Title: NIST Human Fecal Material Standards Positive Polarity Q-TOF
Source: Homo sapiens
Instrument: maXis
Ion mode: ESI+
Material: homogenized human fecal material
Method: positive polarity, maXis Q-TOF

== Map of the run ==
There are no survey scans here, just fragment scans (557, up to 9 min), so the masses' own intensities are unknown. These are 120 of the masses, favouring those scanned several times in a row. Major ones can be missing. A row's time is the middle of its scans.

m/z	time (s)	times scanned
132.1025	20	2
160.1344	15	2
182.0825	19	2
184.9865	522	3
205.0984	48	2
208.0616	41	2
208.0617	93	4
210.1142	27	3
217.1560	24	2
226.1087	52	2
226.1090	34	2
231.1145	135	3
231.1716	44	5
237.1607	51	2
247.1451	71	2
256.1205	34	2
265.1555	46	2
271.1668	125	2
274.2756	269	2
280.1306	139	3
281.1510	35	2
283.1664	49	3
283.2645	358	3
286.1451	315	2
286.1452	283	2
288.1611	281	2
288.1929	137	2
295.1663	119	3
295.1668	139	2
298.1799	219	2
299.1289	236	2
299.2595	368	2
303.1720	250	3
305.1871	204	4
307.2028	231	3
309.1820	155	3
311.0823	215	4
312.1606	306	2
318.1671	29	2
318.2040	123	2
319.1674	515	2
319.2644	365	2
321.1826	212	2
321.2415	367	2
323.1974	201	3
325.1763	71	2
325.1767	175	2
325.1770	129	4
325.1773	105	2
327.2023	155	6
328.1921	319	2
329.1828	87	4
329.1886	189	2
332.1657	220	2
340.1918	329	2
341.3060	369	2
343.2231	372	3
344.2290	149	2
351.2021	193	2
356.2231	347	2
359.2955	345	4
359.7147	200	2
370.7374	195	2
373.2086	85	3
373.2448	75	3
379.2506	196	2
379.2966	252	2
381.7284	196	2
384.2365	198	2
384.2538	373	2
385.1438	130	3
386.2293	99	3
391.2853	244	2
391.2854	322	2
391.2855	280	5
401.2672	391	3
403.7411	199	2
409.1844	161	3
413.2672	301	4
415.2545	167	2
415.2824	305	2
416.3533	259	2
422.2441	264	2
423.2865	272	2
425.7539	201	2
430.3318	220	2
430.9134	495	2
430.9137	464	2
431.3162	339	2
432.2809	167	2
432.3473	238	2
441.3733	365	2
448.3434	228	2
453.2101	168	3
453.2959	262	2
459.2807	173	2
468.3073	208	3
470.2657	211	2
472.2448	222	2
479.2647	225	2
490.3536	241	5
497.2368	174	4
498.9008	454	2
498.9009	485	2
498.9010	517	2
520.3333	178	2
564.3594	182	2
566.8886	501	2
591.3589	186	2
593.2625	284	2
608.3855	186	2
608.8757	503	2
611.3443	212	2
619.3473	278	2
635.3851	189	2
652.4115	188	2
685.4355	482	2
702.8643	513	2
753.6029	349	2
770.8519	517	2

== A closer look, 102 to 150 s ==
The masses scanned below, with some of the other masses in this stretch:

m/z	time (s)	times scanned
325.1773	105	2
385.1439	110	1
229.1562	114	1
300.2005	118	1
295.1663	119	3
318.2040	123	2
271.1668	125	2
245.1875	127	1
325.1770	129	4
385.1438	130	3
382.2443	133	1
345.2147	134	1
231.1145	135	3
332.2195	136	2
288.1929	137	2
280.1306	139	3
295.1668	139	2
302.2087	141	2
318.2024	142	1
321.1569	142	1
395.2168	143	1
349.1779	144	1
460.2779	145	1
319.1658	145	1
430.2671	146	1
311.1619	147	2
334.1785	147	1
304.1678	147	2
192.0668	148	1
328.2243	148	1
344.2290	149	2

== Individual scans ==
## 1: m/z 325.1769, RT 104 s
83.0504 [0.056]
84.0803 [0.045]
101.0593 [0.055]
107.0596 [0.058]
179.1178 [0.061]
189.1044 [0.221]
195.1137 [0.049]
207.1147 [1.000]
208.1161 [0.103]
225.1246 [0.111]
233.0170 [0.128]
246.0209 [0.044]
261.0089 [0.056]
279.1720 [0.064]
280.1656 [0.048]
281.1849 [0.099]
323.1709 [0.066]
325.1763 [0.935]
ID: Best ion formula, uncertain: C16H25N2O5+. A better scan would help confirm this. Confidence 0.81.
Peak formulas, by exact mass:
  83.0504 = C5H7O+
  84.0803 = C5H10N+
  101.0593 = C5H9O2+
  107.0596 = C6H7N2+
  179.1178 = C10H15N2O+
  189.1044 = C11H13N2O+
  195.1137 = C10H15N2O2+
  207.1147 = C11H15N2O2+
  225.1246 = C11H17N2O3+
  279.1720 = C15H23N2O3+
  281.1849 = C15H25N2O3+

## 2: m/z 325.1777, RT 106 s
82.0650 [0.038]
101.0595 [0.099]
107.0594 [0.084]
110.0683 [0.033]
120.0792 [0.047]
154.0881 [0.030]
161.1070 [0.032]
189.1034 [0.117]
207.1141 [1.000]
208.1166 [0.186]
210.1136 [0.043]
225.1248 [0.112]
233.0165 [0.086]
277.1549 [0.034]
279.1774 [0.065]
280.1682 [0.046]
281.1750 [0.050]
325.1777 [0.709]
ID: Best ion formula, uncertain: C16H25N2O5+. A better scan would help confirm this. Confidence 0.81.
Peak formulas, by exact mass:
  101.0595 = C5H9O2+
  107.0594 = C6H7N2+
  189.1034 = C11H13N2O+
  207.1141 = C11H15N2O2+
  210.1136 = C11H16NO3+
  225.1248 = C11H17N2O3+
  325.1777 = C16H25N2O5+ (precursor)

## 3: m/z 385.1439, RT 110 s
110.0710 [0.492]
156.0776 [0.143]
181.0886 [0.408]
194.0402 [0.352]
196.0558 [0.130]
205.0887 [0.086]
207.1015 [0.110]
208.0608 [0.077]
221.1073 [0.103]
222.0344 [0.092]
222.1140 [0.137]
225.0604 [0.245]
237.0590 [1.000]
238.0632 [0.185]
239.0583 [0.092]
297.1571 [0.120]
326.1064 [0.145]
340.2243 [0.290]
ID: Best ion formula, uncertain: C17H25N2O6S+. Confidence 0.72.
Peak formulas, by exact mass:
  181.0886 = C7H17O3S+
  207.1015 = C12H15O3+
  208.0608 = C10H10NO4+
  221.1073 = C15H13N2+
  222.1140 = C12H16NO3+
  225.0604 = C11H13O3S+
  237.0590 = C12H13O3S+
  326.1064 = C15H20NO5S+

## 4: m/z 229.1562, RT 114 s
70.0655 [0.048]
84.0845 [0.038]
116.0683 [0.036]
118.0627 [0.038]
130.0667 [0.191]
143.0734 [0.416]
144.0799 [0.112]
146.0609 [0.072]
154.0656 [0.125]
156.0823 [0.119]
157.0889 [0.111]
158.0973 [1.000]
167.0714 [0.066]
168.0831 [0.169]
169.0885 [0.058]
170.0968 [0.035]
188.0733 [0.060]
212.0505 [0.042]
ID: Best ion formula, uncertain: C11H21N2O3+. May be an in-source fragment. Confidence 0.59.
Peak formulas, by exact mass:
  70.0655 = C4H8N+
  130.0667 = C9H8N+
  144.0799 = C10H10N+
  158.0973 = C11H12N+

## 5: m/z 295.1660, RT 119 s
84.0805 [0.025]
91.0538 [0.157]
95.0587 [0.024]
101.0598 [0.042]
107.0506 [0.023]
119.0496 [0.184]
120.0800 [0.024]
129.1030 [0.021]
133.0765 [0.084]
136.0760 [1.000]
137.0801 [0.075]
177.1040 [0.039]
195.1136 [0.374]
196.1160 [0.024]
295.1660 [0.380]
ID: Ion C15H23N2O4+, likely [M+H]+ of C15H22N2O4; structure open. Confidence 0.97. Class: Carboxylic acids and derivatives.
Peak formulas, by exact mass:
  91.0538 = C7H7+
  101.0598 = C5H9O2+
  119.0496 = C8H7O+
  133.0765 = C8H9N2+
  136.0760 = C8H10NO+
  195.1136 = C10H15N2O2+
  295.1660 = C15H23N2O4+ (precursor)
Ranked candidates for C15H22N2O4 [M+H]+:
  H-Tyr-Ile-OH, CCC(C)C(NC(=O)C(N)Cc1ccc(O)cc1)C(=O)O: 0.15
  H-Tyr-Leu-OH, CC(C)CC(NC(=O)C(N)Cc1ccc(O)cc1)C(=O)O: 0.09
  not listed: 0.76

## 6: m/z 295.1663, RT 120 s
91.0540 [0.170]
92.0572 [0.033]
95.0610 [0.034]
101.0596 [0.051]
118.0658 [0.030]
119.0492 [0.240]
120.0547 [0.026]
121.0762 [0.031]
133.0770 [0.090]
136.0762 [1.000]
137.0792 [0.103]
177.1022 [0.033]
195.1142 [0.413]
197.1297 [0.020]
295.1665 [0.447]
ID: Ion C15H23N2O4+, likely [M+H]+ of C15H22N2O4; structure open. Confidence 0.96. Class: Carboxylic acids and derivatives.
Peak formulas, by exact mass:
  91.0540 = C7H7+
  101.0596 = C5H9O2+
  119.0492 = C8H7O+
  133.0770 = C8H9N2+
  136.0762 = C8H10NO+
  195.1142 = C10H15N2O2+
  295.1665 = C15H23N2O4+ (precursor)
Ranked candidates for C15H22N2O4 [M+H]+:
  H-Tyr-Ile-OH, CCC(C)C(NC(=O)C(N)Cc1ccc(O)cc1)C(=O)O: 0.15
  H-Tyr-Leu-OH, CC(C)CC(NC(=O)C(N)Cc1ccc(O)cc1)C(=O)O: 0.09
  not listed: 0.76

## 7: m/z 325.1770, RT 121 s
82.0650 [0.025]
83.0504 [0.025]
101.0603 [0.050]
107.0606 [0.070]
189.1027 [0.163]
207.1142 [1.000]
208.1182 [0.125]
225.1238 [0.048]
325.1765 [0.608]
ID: Ion C16H25N2O5+, likely [M+H]+ of C16H24N2O5; structure open. A better scan would help confirm this. Confidence 0.74.
Peak formulas, by exact mass:
  101.0603 = C5H9O2+
  107.0606 = C6H7N2+
  189.1027 = C11H13N2O+
  207.1142 = C11H15N2O2+
  225.1238 = C11H17N2O3+

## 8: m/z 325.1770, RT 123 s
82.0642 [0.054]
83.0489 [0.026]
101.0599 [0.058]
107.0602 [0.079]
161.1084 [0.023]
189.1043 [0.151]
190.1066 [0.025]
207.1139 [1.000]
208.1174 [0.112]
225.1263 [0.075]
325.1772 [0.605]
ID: Best ion formula, uncertain: C16H25N2O5+. A better scan would help confirm this. Confidence 0.80.
Peak formulas, by exact mass:
  82.0642 = C5H8N+
  101.0599 = C5H9O2+
  107.0602 = C6H7N2+
  189.1043 = C11H13N2O+
  207.1139 = C11H15N2O2+
  225.1263 = C11H17N2O3+
  325.1772 = C16H25N2O5+ (precursor)

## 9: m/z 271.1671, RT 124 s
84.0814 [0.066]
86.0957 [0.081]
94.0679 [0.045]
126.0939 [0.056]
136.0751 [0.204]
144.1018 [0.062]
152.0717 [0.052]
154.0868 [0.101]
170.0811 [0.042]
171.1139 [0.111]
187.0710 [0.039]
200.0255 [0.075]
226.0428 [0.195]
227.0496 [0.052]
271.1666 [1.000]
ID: Ion C13H23N2O4+, likely [M+H]+ of C13H22N2O4; structure open. A better scan would help confirm this. Confidence 0.73.
Peak formulas, by exact mass:
  84.0814 = C5H10N+
  86.0957 = C5H12N+
  136.0751 = C8H10NO+
  144.1018 = C7H14NO2+
  152.0717 = C8H10NO2+
  154.0868 = C8H12NO2+
  170.0811 = C8H12NO3+
  171.1139 = C8H15N2O2+
  187.0710 = C7H11N2O4+
  271.1666 = C13H23N2O4+ (precursor)

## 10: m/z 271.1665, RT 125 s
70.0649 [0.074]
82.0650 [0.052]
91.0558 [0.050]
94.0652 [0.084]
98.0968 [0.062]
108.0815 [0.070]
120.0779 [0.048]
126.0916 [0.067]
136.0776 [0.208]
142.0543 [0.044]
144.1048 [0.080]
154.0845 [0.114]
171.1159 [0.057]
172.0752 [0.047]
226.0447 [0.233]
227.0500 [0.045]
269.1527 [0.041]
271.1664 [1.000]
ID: Ion C13H23N2O4+, likely [M+H]+ of C13H22N2O4; structure open. A better scan would help confirm this. Confidence 0.73.
Peak formulas, by exact mass:
  70.0649 = C4H8N+
  82.0650 = C5H8N+
  91.0558 = C7H7+
  94.0652 = C6H8N+
  98.0968 = C6H12N+
  108.0815 = C7H10N+
  126.0916 = C7H12NO+
  136.0776 = C8H10NO+
  172.0752 = C11H10NO+
  271.1664 = C13H23N2O4+ (precursor)

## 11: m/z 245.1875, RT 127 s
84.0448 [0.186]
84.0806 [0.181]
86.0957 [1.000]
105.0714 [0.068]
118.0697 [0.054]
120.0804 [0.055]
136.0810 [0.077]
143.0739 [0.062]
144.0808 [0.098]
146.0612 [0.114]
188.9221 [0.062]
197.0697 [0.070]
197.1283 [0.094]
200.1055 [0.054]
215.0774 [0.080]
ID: Ion C12H25N2O3+, likely [M+H]+ of C12H24N2O3; structure open. Confidence 0.90. Class: Carboxylic acids and derivatives.
Peak formulas, by exact mass:
  84.0448 = C4H6NO+
  84.0806 = C5H10N+
  86.0957 = C5H12N+
  105.0714 = C8H9+
  120.0804 = C8H10N+
  197.1283 = C10H17N2O2+

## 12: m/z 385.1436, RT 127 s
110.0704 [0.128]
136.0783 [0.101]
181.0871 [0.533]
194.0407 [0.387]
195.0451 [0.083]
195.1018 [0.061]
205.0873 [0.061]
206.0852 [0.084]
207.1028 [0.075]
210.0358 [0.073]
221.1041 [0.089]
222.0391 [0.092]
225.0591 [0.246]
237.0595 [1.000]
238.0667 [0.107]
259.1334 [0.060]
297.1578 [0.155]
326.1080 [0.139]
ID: Best ion formula, uncertain: C17H25N2O6S+. Confidence 0.72.
Peak formulas, by exact mass:
  136.0783 = C5H14NOS+
  181.0871 = C10H13O3+
  195.1018 = C11H15O3+
  205.0873 = C12H13O3+
  206.0852 = C8H16NO3S+
  207.1028 = C12H15O3+
  221.1041 = C9H17O6+
  225.0591 = C11H13O3S+
  237.0595 = C12H13O3S+
  259.1334 = C16H19O3+
  326.1080 = C15H20NO5S+

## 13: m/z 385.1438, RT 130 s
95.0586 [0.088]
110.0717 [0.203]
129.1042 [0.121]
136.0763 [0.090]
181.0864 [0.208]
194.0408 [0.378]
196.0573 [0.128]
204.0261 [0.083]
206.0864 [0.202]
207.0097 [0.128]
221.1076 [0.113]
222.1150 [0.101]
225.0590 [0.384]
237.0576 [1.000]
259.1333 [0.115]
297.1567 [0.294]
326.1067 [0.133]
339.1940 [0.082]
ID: Best ion formula, uncertain: C17H25N2O6S+. A better scan would help confirm this. Confidence 0.71.
Peak formulas, by exact mass:
  129.1042 = C6H13N2O+
  136.0763 = C8H10NO+
  181.0864 = C10H13O3+
  206.0864 = C8H16NO3S+
  221.1076 = C15H13N2+
  225.0590 = C11H13O3S+
  259.1333 = C16H19O3+
  326.1067 = C15H20NO5S+

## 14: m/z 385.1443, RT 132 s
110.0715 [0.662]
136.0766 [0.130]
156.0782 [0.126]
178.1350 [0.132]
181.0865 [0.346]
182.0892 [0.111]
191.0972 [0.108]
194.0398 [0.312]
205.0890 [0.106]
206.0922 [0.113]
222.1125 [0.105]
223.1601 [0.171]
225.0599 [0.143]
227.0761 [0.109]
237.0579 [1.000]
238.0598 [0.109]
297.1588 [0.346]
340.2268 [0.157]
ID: Best ion formula, uncertain: C17H25N2O6S+. A better scan would help confirm this. Confidence 0.70.
Peak formulas, by exact mass:
  136.0766 = C8H10NO+
  181.0865 = C10H13O3+
  205.0890 = C9H17O3S+
  222.1125 = C12H16NO3+
  225.0599 = C11H13O3S+
  227.0761 = C11H15O3S+

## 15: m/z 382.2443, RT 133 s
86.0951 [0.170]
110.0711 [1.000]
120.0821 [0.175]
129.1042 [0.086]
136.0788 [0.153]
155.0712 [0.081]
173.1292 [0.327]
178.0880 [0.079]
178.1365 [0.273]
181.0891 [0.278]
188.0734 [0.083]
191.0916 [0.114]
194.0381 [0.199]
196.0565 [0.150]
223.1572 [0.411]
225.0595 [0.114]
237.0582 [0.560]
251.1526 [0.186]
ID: [M+H]+ of C18H31N5O4; a weak lead is CCC(C)C(NC(=O)C(Cc1cnc[nH]1)NC(=O)C(N)CC(C)C)C(=O)O or something close to it. Confidence 0.51. Class: Polypeptides. A better scan would help confirm this.
Peak formulas, by exact mass:
  86.0951 = C5H12N+
  110.0711 = C5H8N3+
  120.0821 = C8H10N+
  129.1042 = C6H13N2O+
  155.0712 = C8H11O3+
  173.1292 = C8H17N2O2+
  178.0880 = C10H12NO2+
  223.1572 = C11H19N4O+

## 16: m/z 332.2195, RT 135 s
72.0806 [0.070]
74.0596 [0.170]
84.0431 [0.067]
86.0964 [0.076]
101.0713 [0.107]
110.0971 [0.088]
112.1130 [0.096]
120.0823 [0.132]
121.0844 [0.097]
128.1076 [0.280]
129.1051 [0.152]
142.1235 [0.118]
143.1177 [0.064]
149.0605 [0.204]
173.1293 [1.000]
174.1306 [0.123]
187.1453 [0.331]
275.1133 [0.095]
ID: Ion C15H30N3O5+, likely [M+H]+ of C15H29N3O5; structure open. Confidence 0.96.
Peak formulas, by exact mass:
  72.0806 = C4H10N+
  74.0596 = C3H8NO+
  84.0431 = C4H6NO+
  86.0964 = C5H12N+
  101.0713 = C4H9N2O+
  110.0971 = C7H12N+
  112.1130 = C7H14N+
  120.0823 = C8H10N+
  128.1076 = C7H14NO+
  142.1235 = C8H16NO+
  143.1177 = C7H15N2O+
  149.0605 = C9H9O2+
  173.1293 = C8H17N2O2+
  187.1453 = C9H19N2O2+
Ranked candidates for C15H29N3O5 [M+H]+:
  Thr-Val-Ile, CCC(C)C(NC(=O)C(NC(=O)C(N)C(C)O)C(C)C)C(=O)O: 0.19
  Thr-Val-Leu, CC(C)CC(NC(=O)C(NC(=O)C(N)C(C)O)C(C)C)C(=O)O: 0.17
  not listed: 0.64

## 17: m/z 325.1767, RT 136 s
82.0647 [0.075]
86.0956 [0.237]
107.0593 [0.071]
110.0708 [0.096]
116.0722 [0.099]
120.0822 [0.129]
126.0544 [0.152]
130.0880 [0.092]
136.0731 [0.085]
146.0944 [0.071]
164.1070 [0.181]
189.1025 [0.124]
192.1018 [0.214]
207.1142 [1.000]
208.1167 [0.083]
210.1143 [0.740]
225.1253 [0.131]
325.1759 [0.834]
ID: Best ion formula, uncertain: C16H25N2O5+. A better scan would help confirm this. Confidence 0.71.
Peak formulas, by exact mass:
  82.0647 = C5H8N+
  86.0956 = C5H12N+
  107.0593 = C6H7N2+
  116.0722 = C5H10NO2+
  120.0822 = C8H10N+
  126.0544 = C6H8NO2+
  130.0880 = C6H12NO2+
  164.1070 = C10H14NO+
  189.1025 = C11H13N2O+
  192.1018 = C11H14NO2+
  207.1142 = C11H15N2O2+
  210.1143 = C11H16NO3+
  225.1253 = C11H17N2O3+
  325.1759 = C16H25N2O5+ (precursor)

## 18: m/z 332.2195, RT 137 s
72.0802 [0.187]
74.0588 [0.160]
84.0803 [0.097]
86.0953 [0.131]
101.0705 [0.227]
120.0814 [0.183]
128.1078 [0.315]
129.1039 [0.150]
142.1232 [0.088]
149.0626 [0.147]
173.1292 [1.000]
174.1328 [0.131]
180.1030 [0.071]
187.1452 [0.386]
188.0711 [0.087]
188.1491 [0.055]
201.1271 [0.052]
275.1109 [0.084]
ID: Ion C15H30N3O5+, likely [M+H]+ of C15H29N3O5; structure open. Confidence 0.96.
Peak formulas, by exact mass:
  72.0802 = C4H10N+
  74.0588 = C3H8NO+
  84.0803 = C5H10N+
  86.0953 = C5H12N+
  101.0705 = C4H9N2O+
  120.0814 = C8H10N+
  128.1078 = C7H14NO+
  129.1039 = C6H13N2O+
  142.1232 = C8H16NO+
  173.1292 = C8H17N2O2+
  180.1030 = C10H14NO2+
  187.1452 = C9H19N2O2+
  201.1271 = C14H17O+
Ranked candidates for C15H29N3O5 [M+H]+:
  Thr-Val-Ile, CCC(C)C(NC(=O)C(NC(=O)C(N)C(C)O)C(C)C)C(=O)O: 0.19
  Thr-Val-Leu, CC(C)CC(NC(=O)C(NC(=O)C(N)C(C)O)C(C)C)C(=O)O: 0.17
  not listed: 0.64

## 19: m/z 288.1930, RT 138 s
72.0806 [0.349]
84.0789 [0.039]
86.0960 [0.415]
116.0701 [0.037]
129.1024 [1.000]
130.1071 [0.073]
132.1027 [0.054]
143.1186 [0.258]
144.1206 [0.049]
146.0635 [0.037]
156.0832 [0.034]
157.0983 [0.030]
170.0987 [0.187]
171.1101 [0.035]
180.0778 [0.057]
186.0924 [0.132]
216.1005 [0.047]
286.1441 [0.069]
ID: Ion C13H26N3O4+, likely [M+H]+ of C13H25N3O4; structure open. Confidence 0.89.
Peak formulas, by exact mass:
  72.0806 = C4H10N+
  86.0960 = C5H12N+
  129.1024 = C6H13N2O+
  132.1027 = C6H14NO2+
  143.1186 = C7H15N2O+
  170.0987 = C12H12N+
  216.1005 = C8H14N3O4+

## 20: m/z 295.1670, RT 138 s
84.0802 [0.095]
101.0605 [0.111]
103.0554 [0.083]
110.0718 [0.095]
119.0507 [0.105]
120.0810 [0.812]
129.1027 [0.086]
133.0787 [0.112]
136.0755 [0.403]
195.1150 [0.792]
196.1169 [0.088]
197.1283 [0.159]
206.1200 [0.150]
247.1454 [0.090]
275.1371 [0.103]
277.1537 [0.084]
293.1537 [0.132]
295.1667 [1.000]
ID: Ion C15H23N2O4+, likely [M+H]+ of C15H22N2O4; structure open. A better scan would help confirm this. Confidence 0.85.
Peak formulas, by exact mass:
  84.0802 = C5H10N+
  101.0605 = C5H9O2+
  103.0554 = C8H7+
  119.0507 = C8H7O+
  120.0810 = C8H10N+
  129.1027 = C6H13N2O+
  136.0755 = C8H10NO+
  195.1150 = C10H15N2O2+
  197.1283 = C10H17N2O2+
  206.1200 = C12H16NO2+
  247.1454 = C14H19N2O2+
  277.1537 = C15H21N2O3+
  295.1667 = C15H23N2O4+ (precursor)
Ranked candidates for C15H22N2O4 [M+H]+:
  NCCCCC(NC(Cc1ccccc1)C(=O)O)C(=O)O: 0.08
  2-(6-aminohexanoylamino)-3-(4-hydroxyphenyl)propanoic acid, NCCCCCC(=O)NC(Cc1ccc(O)cc1)C(=O)O: 0.07
  H-Tyr-Ile-OH, CCC(C)C(NC(=O)C(N)Cc1ccc(O)cc1)C(=O)O: 0.06
  CC(O)C(C)C(N)C(=O)NC(Cc1ccccc1)C(=O)O: 0.05
  H-Leu-Tyr-OH, CC(C)CC(N)C(=O)NC(Cc1ccc(O)cc1)C(=O)O: 0.03
  not listed: 0.71

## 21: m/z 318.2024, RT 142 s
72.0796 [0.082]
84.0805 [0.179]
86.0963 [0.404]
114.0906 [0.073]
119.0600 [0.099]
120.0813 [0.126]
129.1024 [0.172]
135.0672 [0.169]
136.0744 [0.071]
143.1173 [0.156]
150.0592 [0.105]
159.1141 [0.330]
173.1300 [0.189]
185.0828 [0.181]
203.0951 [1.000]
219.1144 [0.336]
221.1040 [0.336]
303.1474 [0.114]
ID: Ion C14H28N3O5+, likely [M+H]+ of C14H27N3O5; structure open. Confidence 0.89.
Peak formulas, by exact mass:
  72.0796 = C4H10N+
  84.0805 = C5H10N+
  86.0963 = C5H12N+
  114.0906 = C6H12NO+
  119.0600 = C7H7N2+
  120.0813 = C8H10N+
  129.1024 = C6H13N2O+
  135.0672 = C5H11O4+
  143.1173 = C7H15N2O+
  159.1141 = C7H15N2O2+
  173.1300 = C8H17N2O2+
  185.0828 = C9H13O4+
  219.1144 = C12H15N2O2+

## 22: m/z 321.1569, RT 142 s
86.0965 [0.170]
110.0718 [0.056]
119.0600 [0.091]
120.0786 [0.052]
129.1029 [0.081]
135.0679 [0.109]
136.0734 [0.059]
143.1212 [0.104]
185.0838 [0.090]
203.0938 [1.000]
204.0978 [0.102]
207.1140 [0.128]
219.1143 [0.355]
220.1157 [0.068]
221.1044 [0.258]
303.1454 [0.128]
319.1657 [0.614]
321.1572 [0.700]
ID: Best ion formula, uncertain: C15H21N4O4+. Confidence 0.65.
Peak formulas, by exact mass:
  86.0965 = C5H12N+
  110.0718 = C5H8N3+
  119.0600 = C7H7N2+
  129.1029 = C6H13N2O+
  135.0679 = C6H7N4+
  185.0838 = C10H9N4+
  203.0938 = C10H11N4O+
  207.1140 = C11H15N2O2+
  219.1143 = C12H15N2O2+
  221.1044 = C10H13N4O2+
  303.1454 = C15H19N4O3+
  321.1572 = C15H21N4O4+ (precursor)

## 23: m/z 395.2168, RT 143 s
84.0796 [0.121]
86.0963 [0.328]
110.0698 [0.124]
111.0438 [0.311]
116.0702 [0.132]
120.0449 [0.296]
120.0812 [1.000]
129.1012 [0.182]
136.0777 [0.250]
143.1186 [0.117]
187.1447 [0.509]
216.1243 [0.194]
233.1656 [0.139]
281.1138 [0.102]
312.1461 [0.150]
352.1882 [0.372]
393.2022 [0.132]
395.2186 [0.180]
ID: Losses from the precursor: C6H10O5 to 233.1656. Small ions: 116.0702 C5H10NO2+, 86.0963 C5H12N+, 84.0796 C5H10N+. Often a marker: 86.0963 (leucine or isoleucine immonium); isomers are possible. Ranked ion formulas (unconfirmed): C20H31N2O6+ 0.27. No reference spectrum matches.

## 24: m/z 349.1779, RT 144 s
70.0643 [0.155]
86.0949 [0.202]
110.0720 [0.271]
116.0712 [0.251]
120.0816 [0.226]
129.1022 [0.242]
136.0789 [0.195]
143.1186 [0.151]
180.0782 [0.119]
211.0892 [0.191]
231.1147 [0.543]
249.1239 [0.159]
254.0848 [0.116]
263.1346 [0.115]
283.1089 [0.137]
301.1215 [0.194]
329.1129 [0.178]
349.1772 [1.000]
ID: Best ion formula, uncertain: C18H25N2O5+. Another ion of the same compound would help confirm this. Confidence 0.67.
Peak formulas, by exact mass:
  70.0643 = C4H8N+
  116.0712 = C5H10NO2+
  120.0816 = C8H10N+
  129.1022 = C6H13N2O+
  143.1186 = C7H15N2O+
  231.1147 = C13H15N2O2+
  249.1239 = C13H17N2O3+
  283.1089 = C16H15N2O3+
  301.1215 = C16H17N2O4+
  349.1772 = C18H25N2O5+ (precursor)

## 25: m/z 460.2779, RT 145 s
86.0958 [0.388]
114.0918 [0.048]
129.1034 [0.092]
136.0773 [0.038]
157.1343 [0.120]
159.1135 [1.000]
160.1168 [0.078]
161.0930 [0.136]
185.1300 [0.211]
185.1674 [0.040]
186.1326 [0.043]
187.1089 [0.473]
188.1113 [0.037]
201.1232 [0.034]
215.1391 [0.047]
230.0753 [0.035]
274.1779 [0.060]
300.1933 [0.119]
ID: Ion C20H38N5O7+, likely [M+H]+ of C20H37N5O7; structure open. Confidence 0.87. Class: Carboxylic acids and derivatives.
Peak formulas, by exact mass:
  86.0958 = C5H12N+
  114.0918 = C6H12NO+
  129.1034 = C6H13N2O+
  157.1343 = C8H17N2O+
  159.1135 = C7H15N2O2+
  161.0930 = C6H13N2O3+
  185.1300 = C9H17N2O2+
  187.1089 = C8H15N2O3+
  215.1391 = C10H19N2O3+
  274.1779 = C12H24N3O4+
  300.1933 = C14H26N3O4+
Ranked candidates for C20H37N5O7 [M+H]+:
  CC(C)CC(NC(=O)C(NC(=O)C(N)CO)C(C)C)C(=O)NC(C)C(=O)NC(C)C(=O)O (in silico): 0.08
  CC(C)CC(NC(=O)C(C)NC(=O)C(NC(=O)C(N)CO)C(C)C)C(=O)NC(C)C(=O)O (in silico): 0.04
  not listed: 0.88

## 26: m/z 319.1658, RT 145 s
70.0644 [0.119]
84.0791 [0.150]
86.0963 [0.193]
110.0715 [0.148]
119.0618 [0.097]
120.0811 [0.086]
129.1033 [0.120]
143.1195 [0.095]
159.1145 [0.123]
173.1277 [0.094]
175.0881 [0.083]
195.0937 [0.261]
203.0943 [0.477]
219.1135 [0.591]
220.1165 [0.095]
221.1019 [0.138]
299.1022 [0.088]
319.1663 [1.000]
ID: Best ion formula, uncertain: C17H23N2O4+. Another ion of the same compound would help confirm this. Confidence 0.53.
Peak formulas, by exact mass:
  70.0644 = C4H8N+
  86.0963 = C5H12N+
  119.0618 = C7H7N2+
  120.0811 = C8H10N+
  129.1033 = C6H13N2O+
  143.1195 = C7H15N2O+
  159.1145 = C7H15N2O2+
  173.1277 = C8H17N2O2+
  175.0881 = C10H11N2O+
  219.1135 = C12H15N2O2+
  319.1663 = C17H23N2O4+ (precursor)

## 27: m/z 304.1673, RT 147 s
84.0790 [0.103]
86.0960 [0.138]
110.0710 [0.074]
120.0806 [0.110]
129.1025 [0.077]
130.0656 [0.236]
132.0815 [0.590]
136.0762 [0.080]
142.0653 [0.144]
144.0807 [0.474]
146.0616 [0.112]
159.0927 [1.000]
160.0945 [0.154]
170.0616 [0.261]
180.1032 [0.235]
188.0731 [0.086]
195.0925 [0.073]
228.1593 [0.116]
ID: [M+H]+ of C16H21N3O3; a weak lead is tryptophylvaline, CC(C)C(NC(=O)C(N)Cc1c[nH]c2ccccc12)C(=O)O or something close to it. Confidence 0.69. Class: Carboxylic acids and derivatives.
Peak formulas, by exact mass:
  86.0960 = C5H12N+
  110.0710 = C5H8N3+
  120.0806 = C8H10N+
  129.1025 = C6H13N2O+
  130.0656 = C9H8N+
  132.0815 = C9H10N+
  136.0762 = C8H10NO+
  142.0653 = C10H8N+
  144.0807 = C10H10N+
  146.0616 = C9H8NO+
  159.0927 = C10H11N2+
  170.0616 = C11H8NO+
  180.1032 = C10H14NO2+
  188.0731 = C11H10NO2+
  195.0925 = C13H11N2+

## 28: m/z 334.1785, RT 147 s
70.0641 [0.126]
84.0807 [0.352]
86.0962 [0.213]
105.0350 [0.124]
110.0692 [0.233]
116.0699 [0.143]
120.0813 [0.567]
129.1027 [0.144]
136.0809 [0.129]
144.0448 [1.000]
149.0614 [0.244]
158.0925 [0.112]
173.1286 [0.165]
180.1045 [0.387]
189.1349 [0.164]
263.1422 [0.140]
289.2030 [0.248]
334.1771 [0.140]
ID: Ion C14H28N3O4S+, likely [M+H]+ of C14H27N3O4S; structure open. A better scan would help confirm this. Confidence 0.78.
Peak formulas, by exact mass:
  70.0641 = C4H8N+
  84.0807 = C5H10N+
  86.0962 = C5H12N+
  105.0350 = C7H5O+
  116.0699 = C5H10NO2+
  120.0813 = C8H10N+
  129.1027 = C6H13N2O+
  136.0809 = C5H14NOS+
  144.0448 = C9H6NO+
  149.0614 = C9H9O2+
  158.0925 = C6H12N3O2+
  173.1286 = C8H17N2O2+
  180.1045 = C7H18NO2S+
  263.1422 = C11H23N2O3S+
  334.1771 = C14H28N3O4S+ (precursor)

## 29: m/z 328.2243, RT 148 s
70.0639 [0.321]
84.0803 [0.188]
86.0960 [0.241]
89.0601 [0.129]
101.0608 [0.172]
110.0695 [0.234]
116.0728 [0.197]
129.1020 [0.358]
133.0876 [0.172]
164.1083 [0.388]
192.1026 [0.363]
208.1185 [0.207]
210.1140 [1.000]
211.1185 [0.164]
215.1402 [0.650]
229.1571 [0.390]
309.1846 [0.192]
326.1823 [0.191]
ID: Best ion formula, uncertain: C16H30N3O4+. A better scan would help confirm this. Confidence 0.71.
Peak formulas, by exact mass:
  70.0639 = C4H8N+
  84.0803 = C5H10N+
  86.0960 = C5H12N+
  101.0608 = C5H9O2+
  129.1020 = C6H13N2O+
  164.1083 = C10H14NO+
  210.1140 = C11H16NO3+
  215.1402 = C10H19N2O3+
  229.1571 = C11H21N2O3+
Ranked candidates for C16H29N3O4 [M+H]+:
  Leu-Val-Pro, CC(C)CC(N)C(=O)NC(C(=O)N1CCCC1C(=O)O)C(C)C: 0.11
  Ile-Val-Pro, CCC(C)C(N)C(=O)NC(C(=O)N1CCCC1C(=O)O)C(C)C: 0.08
  Val-Leu-Pro, CC(C)CC(NC(=O)C(N)C(C)C)C(=O)N1CCCC1C(=O)O: 0.06
  Val-Ile-Pro, CCC(C)C(NC(=O)C(N)C(C)C)C(=O)N1CCCC1C(=O)O: 0.06
  not listed: 0.69

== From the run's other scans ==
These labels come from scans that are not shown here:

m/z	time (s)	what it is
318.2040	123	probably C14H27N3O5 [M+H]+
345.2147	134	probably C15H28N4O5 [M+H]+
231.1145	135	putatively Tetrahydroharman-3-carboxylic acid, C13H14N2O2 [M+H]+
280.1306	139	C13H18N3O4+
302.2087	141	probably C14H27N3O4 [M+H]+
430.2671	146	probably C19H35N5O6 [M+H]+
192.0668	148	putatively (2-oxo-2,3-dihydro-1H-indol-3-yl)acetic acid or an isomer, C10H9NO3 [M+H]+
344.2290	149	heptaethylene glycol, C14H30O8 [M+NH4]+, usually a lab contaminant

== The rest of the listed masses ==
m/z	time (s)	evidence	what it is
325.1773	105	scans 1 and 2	tentatively C16H25N2O5+
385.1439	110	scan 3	tentatively C17H25N2O6S+
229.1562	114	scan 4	tentatively C11H21N2O3+
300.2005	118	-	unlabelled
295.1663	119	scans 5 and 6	probably C15H22N2O4 [M+H]+
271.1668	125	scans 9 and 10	probably C13H22N2O4 [M+H]+
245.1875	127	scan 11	probably C12H24N2O3 [M+H]+
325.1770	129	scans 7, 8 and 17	probably C16H24N2O5 [M+H]+
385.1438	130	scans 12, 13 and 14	tentatively C17H25N2O6S+
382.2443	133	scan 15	tentatively CCC(C)C(NC(=O)C(Cc1cnc[nH]1)NC(=O)C(N)CC(C)C)C(=O)O or an isomer, C18H31N5O4 [M+H]+
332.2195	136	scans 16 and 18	probably C15H29N3O5 [M+H]+
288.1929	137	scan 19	probably C13H25N3O4 [M+H]+
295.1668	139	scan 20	probably C15H22N2O4 [M+H]+
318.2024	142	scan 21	probably C14H27N3O5 [M+H]+
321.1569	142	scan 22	tentatively C15H21N4O4+
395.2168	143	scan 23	unlabelled
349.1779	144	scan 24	tentatively C18H25N2O5+
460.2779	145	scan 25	probably C20H37N5O7 [M+H]+
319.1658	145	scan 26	tentatively C17H23N2O4+
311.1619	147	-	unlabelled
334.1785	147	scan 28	probably C14H27N3O4S [M+H]+
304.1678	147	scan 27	tentatively tryptophylvaline or an isomer, C16H21N3O3 [M+H]+
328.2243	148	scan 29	tentatively C16H30N3O4+